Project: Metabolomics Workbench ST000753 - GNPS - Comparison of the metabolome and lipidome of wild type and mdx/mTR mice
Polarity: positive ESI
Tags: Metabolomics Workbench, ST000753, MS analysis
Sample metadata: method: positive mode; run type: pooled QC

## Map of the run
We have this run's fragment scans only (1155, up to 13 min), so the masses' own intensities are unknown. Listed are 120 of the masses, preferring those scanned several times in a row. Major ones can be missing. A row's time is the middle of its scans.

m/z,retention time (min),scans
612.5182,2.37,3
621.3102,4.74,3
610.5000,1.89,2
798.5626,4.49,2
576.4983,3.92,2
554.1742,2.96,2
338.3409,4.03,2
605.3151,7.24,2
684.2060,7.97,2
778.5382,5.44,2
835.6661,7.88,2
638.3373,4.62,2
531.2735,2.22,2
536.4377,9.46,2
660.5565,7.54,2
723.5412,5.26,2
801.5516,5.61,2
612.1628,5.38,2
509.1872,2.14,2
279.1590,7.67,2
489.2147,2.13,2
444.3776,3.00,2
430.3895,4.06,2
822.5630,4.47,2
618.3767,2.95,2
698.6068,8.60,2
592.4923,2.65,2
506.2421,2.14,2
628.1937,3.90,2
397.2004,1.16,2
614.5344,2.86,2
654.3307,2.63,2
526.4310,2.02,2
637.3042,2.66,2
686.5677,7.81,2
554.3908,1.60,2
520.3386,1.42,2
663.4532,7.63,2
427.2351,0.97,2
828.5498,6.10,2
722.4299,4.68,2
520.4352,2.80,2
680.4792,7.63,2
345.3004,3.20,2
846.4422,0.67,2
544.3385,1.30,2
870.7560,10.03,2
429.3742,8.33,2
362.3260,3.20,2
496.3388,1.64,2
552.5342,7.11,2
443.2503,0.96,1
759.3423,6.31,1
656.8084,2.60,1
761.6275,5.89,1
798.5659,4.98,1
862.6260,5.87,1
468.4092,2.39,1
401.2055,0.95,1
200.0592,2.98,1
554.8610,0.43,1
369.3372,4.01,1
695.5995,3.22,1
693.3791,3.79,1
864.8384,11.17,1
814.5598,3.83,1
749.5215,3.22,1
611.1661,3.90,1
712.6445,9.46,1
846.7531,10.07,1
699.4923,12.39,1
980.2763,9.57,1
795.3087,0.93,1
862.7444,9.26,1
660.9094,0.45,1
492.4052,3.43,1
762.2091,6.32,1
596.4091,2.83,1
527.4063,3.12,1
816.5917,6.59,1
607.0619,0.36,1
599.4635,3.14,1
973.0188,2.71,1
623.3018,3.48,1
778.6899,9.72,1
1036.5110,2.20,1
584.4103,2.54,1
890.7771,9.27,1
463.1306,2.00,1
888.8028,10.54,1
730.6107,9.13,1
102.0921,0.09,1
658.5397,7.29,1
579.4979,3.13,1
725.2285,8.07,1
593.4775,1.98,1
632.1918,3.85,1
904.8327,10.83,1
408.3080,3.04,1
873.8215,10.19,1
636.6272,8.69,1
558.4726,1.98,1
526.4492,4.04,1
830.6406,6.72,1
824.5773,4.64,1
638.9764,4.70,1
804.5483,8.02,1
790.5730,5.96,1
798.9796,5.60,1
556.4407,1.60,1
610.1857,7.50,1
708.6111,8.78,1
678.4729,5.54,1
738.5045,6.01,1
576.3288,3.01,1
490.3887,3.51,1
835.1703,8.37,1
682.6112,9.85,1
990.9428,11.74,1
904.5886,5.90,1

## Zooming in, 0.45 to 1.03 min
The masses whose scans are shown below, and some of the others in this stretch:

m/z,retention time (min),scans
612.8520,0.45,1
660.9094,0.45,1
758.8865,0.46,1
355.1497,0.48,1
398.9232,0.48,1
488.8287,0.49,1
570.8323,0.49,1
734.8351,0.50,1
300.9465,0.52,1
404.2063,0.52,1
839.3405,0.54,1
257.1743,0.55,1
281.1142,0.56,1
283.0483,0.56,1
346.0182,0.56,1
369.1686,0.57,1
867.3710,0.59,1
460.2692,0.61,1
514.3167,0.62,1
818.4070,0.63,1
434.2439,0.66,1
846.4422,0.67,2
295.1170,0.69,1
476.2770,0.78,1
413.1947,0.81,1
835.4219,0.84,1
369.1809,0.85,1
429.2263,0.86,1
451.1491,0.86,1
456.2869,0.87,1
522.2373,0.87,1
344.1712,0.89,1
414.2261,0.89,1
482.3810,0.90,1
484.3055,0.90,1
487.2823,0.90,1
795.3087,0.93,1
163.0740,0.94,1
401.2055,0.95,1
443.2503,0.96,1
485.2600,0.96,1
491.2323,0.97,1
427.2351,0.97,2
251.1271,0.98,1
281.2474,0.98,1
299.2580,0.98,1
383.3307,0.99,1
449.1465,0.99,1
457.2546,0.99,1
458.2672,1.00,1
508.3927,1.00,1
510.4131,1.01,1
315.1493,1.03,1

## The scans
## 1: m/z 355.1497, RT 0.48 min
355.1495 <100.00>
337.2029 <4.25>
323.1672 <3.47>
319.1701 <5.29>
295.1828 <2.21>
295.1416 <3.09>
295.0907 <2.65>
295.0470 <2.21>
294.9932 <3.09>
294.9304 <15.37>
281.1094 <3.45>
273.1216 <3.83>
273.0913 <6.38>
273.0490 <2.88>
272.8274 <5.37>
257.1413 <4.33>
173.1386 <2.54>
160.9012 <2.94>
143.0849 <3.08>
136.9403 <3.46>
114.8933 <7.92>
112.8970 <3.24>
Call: By mass alone: 173.1386 C7H17N4O+, 143.0849 C11H11+. No confident formula. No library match.

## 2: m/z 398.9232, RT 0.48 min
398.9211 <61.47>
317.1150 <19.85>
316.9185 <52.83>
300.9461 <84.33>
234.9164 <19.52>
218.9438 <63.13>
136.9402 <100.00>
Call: Reads as inorganic or metal-containing ion. Confidence 0.80.

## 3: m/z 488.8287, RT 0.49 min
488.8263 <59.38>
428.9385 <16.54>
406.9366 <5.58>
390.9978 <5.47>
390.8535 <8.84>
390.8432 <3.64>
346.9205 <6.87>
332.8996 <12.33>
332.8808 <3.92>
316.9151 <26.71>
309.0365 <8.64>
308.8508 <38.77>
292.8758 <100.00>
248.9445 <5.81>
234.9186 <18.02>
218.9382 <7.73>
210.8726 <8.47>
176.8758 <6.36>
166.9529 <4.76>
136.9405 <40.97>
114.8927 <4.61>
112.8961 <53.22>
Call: Reads as inorganic or metal-containing ion. Confidence 0.80.

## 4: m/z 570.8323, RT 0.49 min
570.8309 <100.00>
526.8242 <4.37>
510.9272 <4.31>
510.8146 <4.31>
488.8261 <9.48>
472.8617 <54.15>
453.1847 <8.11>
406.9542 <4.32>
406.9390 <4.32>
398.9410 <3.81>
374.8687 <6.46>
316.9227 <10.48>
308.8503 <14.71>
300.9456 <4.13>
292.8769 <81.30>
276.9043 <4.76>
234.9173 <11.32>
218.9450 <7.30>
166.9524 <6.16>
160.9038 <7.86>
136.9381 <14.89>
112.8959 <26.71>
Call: Reads as inorganic or metal-containing ion. Confidence 0.80.

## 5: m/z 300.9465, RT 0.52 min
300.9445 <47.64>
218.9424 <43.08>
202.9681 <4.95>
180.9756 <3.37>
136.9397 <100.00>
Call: Reads as inorganic or metal-containing ion. Confidence 0.80.

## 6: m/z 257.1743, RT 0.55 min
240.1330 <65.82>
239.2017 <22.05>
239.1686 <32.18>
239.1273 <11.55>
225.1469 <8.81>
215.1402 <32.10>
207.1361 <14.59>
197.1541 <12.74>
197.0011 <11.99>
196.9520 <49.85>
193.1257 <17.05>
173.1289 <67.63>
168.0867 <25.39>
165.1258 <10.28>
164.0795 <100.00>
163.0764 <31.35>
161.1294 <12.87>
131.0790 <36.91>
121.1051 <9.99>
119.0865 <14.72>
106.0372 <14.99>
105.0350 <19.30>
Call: Tentative composition C14H25O4+. This spectrum alone may not be enough to confirm it. Much of the strong signal is not assigned to this ion.

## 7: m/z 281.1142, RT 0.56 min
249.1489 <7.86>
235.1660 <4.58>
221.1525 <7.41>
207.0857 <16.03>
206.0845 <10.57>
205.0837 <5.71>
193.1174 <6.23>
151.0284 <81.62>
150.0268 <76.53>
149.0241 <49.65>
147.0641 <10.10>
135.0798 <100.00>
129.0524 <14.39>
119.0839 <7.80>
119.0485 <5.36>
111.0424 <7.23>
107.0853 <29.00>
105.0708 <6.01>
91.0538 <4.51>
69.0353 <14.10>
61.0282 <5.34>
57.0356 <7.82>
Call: By mass alone: 107.0853 C8H11+, 105.0708 C8H9+, 61.0282 C2H5O2+. Ranked ion formulas (unconfirmed): C13H17N2O5+ 0.08. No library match.

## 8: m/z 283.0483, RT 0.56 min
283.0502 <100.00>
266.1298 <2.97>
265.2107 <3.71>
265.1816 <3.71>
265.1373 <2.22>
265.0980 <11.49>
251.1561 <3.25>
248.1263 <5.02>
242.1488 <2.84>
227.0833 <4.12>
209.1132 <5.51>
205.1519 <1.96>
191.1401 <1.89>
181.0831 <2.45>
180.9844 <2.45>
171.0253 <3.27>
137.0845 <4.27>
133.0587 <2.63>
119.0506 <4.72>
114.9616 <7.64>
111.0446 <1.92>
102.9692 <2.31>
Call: By mass alone: 111.0446 C6H7O2+. No confident formula. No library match.

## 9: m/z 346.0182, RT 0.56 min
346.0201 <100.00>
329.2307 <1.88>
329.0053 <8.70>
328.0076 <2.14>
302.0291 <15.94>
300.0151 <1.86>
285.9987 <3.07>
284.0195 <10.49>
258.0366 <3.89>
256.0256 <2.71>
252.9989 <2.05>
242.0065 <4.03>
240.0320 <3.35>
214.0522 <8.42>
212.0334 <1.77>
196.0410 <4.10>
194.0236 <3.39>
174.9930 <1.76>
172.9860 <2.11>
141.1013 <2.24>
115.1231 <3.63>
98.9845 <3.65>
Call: Reads as metal adduct ion. Confidence 0.65.

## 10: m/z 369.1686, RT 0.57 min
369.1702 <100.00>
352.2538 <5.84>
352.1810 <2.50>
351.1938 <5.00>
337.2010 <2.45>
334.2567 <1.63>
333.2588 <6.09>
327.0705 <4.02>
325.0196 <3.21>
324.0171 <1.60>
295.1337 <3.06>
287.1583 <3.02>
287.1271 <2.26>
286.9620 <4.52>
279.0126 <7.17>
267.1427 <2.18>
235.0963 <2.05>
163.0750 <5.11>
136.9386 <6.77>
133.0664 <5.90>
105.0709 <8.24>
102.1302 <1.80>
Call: Tentative composition C22H25O5+.

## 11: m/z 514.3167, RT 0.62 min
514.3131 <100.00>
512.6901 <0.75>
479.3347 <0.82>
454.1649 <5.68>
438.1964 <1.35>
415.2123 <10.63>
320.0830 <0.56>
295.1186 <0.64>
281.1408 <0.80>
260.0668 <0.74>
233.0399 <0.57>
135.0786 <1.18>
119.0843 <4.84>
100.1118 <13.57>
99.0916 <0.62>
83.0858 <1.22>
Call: By mass alone: 100.1118 C6H14N+, 83.0858 C6H11+. No confident formula. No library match.

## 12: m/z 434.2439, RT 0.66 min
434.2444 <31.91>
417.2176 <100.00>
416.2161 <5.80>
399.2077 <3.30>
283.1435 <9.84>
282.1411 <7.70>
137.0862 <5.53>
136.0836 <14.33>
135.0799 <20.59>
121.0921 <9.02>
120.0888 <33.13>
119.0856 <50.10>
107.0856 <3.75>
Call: Neutral losses: NH3 to 417.2176. Ranked ion formulas (unconfirmed): C26H32N3O3+ 0.88. If right, neutral C26H31N3O3, [M+H]+. Assuming C26H32N3O3+: fragments: 417.2176 C26H29N2O3+, 283.1435 C17H19N2O2+, 135.0799 C9H11O+, 119.0856 C9H11+. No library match.

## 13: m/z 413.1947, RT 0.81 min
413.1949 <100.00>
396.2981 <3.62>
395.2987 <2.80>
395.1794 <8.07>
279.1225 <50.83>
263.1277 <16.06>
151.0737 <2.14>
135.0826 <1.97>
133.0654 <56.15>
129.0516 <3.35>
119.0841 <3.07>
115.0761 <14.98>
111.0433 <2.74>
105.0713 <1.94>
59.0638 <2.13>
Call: Likely formula C24H28O6 ([M+H]+, ion C24H29O6+). Confidence 0.88.
Fragment ions:
111.0433 C6H7O2+
115.0761 C6H11O2+
133.0654 C9H9O+
263.1277 C15H19O4+
279.1225 C15H19O5+
413.1949 precursor

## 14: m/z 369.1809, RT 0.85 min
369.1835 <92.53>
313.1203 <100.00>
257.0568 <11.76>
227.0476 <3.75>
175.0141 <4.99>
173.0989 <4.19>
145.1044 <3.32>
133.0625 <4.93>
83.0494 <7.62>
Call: Tentative composition C21H25N2O4+. Confidence 0.73.
Fragment ions:
83.0494 C5H7O+
257.0568 C13H9N2O4+
313.1203 C17H17N2O4+ loss of C4H8
369.1835 precursor

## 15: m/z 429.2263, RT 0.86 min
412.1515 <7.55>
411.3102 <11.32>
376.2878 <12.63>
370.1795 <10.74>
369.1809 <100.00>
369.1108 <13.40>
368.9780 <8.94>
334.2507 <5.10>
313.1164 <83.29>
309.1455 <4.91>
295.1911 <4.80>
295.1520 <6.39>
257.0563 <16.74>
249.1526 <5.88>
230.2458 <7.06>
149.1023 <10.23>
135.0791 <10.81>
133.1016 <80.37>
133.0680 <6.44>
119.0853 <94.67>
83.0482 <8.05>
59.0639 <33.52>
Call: By mass alone: 133.1016 C10H13+, 119.0853 C9H11+. No confident formula. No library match.

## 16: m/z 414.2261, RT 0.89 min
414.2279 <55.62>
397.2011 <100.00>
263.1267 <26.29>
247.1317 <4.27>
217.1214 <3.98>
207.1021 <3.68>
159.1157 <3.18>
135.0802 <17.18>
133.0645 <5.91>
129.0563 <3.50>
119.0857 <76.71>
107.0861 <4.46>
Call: Likely formula C24H28O5 ([M+NH4]+, ion C24H32NO5+). Confidence 0.88.
Fragment ions:
107.0861 C8H11+
119.0857 C9H11+
133.0645 C9H9O+
135.0802 C9H11O+
247.1317 C15H19O3+
263.1267 C15H19O4+
397.2011 C24H29O5+ loss of NH3
414.2279 precursor

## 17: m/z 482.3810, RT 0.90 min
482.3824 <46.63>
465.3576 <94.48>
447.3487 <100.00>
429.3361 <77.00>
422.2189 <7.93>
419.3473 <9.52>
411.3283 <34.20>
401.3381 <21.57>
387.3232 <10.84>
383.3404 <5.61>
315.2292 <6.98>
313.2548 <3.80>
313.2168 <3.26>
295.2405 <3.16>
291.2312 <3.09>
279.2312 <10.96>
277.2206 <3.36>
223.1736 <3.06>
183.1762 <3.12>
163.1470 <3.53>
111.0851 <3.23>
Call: Likely formula C28H48O5 ([M+NH4]+, ion C28H52NO5+). Confidence 0.83.
Fragment ions:
279.2312 C18H31O2+
387.3232 C26H43O2+
411.3283 C28H43O2+
429.3361 C28H45O3+ loss of 2 H2O + NH3
447.3487 C28H47O4+ loss of H2O + NH3
465.3576 C28H49O5+ loss of NH3
482.3824 precursor

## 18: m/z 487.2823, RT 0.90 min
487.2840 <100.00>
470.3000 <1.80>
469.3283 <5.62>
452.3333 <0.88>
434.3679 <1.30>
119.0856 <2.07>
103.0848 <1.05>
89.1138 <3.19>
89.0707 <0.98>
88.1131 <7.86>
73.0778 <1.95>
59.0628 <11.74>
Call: By mass alone: 119.0856 C9H11+, 89.0707 C3H9N2O+, 88.1131 C5H14N+. No confident formula. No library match.

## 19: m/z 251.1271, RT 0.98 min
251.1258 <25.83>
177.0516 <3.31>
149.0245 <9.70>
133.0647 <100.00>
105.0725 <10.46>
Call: Ranked ion formulas (unconfirmed): C14H19O4+ 0.44. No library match.

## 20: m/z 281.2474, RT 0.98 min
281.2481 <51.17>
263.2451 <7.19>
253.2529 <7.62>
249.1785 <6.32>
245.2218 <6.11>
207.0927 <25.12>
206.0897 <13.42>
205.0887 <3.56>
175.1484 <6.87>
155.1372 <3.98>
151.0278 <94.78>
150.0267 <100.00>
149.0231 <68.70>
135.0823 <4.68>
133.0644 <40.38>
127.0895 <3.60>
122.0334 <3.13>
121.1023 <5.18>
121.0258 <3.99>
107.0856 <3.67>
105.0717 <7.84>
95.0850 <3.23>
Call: Tentative composition C18H33O2+. This ion alone may not settle the call. Much of the strong signal is not assigned to this ion.

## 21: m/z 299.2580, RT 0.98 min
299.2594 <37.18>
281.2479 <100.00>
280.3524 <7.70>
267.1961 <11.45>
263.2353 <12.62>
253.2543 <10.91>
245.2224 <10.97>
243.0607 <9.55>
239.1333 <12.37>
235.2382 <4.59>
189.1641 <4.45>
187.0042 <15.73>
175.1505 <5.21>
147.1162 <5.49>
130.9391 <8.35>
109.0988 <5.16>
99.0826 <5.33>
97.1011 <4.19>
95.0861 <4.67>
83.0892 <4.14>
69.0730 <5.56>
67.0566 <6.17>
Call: Neutral losses: H2O to 281.2479. Ranked ion formulas (unconfirmed): C18H35O3+ 0.91. Assuming C18H35O3+: fragment formulas: 281.2479 C18H33O2+, 263.2353 C18H31O+, 147.1162 C11H15+, 97.1011 C7H13+, 95.0861 C7H11+. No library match.

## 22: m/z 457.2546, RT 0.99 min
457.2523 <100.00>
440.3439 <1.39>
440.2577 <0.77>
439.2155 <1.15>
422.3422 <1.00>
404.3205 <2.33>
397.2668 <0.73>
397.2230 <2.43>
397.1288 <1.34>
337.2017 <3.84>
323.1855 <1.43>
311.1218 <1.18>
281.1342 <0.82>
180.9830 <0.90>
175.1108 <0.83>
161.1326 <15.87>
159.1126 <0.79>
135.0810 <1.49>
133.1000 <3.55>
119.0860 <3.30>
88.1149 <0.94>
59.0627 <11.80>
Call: By mass alone: 161.1326 C12H17+, 135.0810 C9H11O+, 119.0860 C9H11+. No confident formula. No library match.

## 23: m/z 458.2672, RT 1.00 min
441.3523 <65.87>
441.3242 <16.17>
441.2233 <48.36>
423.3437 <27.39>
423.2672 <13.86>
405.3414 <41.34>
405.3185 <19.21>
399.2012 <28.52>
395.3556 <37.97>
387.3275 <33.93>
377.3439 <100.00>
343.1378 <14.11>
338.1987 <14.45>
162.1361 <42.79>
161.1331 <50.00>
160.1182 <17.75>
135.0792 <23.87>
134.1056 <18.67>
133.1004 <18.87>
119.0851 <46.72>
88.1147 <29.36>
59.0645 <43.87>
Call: By mass alone: 161.1331 C12H17+, 119.0851 C9H11+. No confident formula. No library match.

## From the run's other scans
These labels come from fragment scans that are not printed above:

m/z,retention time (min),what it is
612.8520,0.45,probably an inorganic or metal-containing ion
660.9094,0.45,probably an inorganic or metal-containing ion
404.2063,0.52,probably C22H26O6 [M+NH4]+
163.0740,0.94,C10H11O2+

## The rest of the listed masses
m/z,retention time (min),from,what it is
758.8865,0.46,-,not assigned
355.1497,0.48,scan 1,not assigned
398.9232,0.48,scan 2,probably an inorganic or metal-containing ion
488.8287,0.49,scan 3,probably an inorganic or metal-containing ion
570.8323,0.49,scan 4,probably an inorganic or metal-containing ion
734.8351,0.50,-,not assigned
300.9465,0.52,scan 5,probably an inorganic or metal-containing ion
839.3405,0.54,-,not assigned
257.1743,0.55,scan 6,tentatively C14H25O4+ (the spectrum may be mixed)
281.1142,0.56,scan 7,not assigned
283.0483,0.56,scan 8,not assigned
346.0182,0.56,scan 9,probably a metal adduct ion
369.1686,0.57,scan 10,tentatively C22H25O5+
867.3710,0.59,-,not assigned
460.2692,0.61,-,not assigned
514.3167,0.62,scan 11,not assigned
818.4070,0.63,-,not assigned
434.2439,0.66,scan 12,not assigned
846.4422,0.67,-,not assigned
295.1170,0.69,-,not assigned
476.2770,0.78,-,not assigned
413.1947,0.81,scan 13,probably C24H28O6 [M+H]+
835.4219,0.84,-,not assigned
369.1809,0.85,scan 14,tentatively C21H25N2O4+
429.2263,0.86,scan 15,not assigned
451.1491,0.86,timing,probably [M+K]+ of the molecule that gives 413.1947 (C24H28O6)
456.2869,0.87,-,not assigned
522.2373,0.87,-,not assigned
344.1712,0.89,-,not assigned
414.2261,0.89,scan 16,probably C24H28O5 [M+NH4]+
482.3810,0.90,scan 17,probably C28H48O5 [M+NH4]+
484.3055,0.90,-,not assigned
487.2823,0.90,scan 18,not assigned
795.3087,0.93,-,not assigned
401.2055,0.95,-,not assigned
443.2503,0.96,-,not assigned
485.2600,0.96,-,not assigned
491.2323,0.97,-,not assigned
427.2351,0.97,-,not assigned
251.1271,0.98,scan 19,not assigned
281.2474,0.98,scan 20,tentatively C18H33O2+ (the spectrum may be mixed)
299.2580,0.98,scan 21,not assigned
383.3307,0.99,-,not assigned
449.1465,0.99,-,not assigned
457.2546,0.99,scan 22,not assigned
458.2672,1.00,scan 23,not assigned
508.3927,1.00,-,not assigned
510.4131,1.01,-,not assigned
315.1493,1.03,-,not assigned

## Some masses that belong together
- At 0.81 min, 2 masses probably come from one molecule, C24H28O6: 413.1947 [M+H]+ and 451.1491 [M+K]+.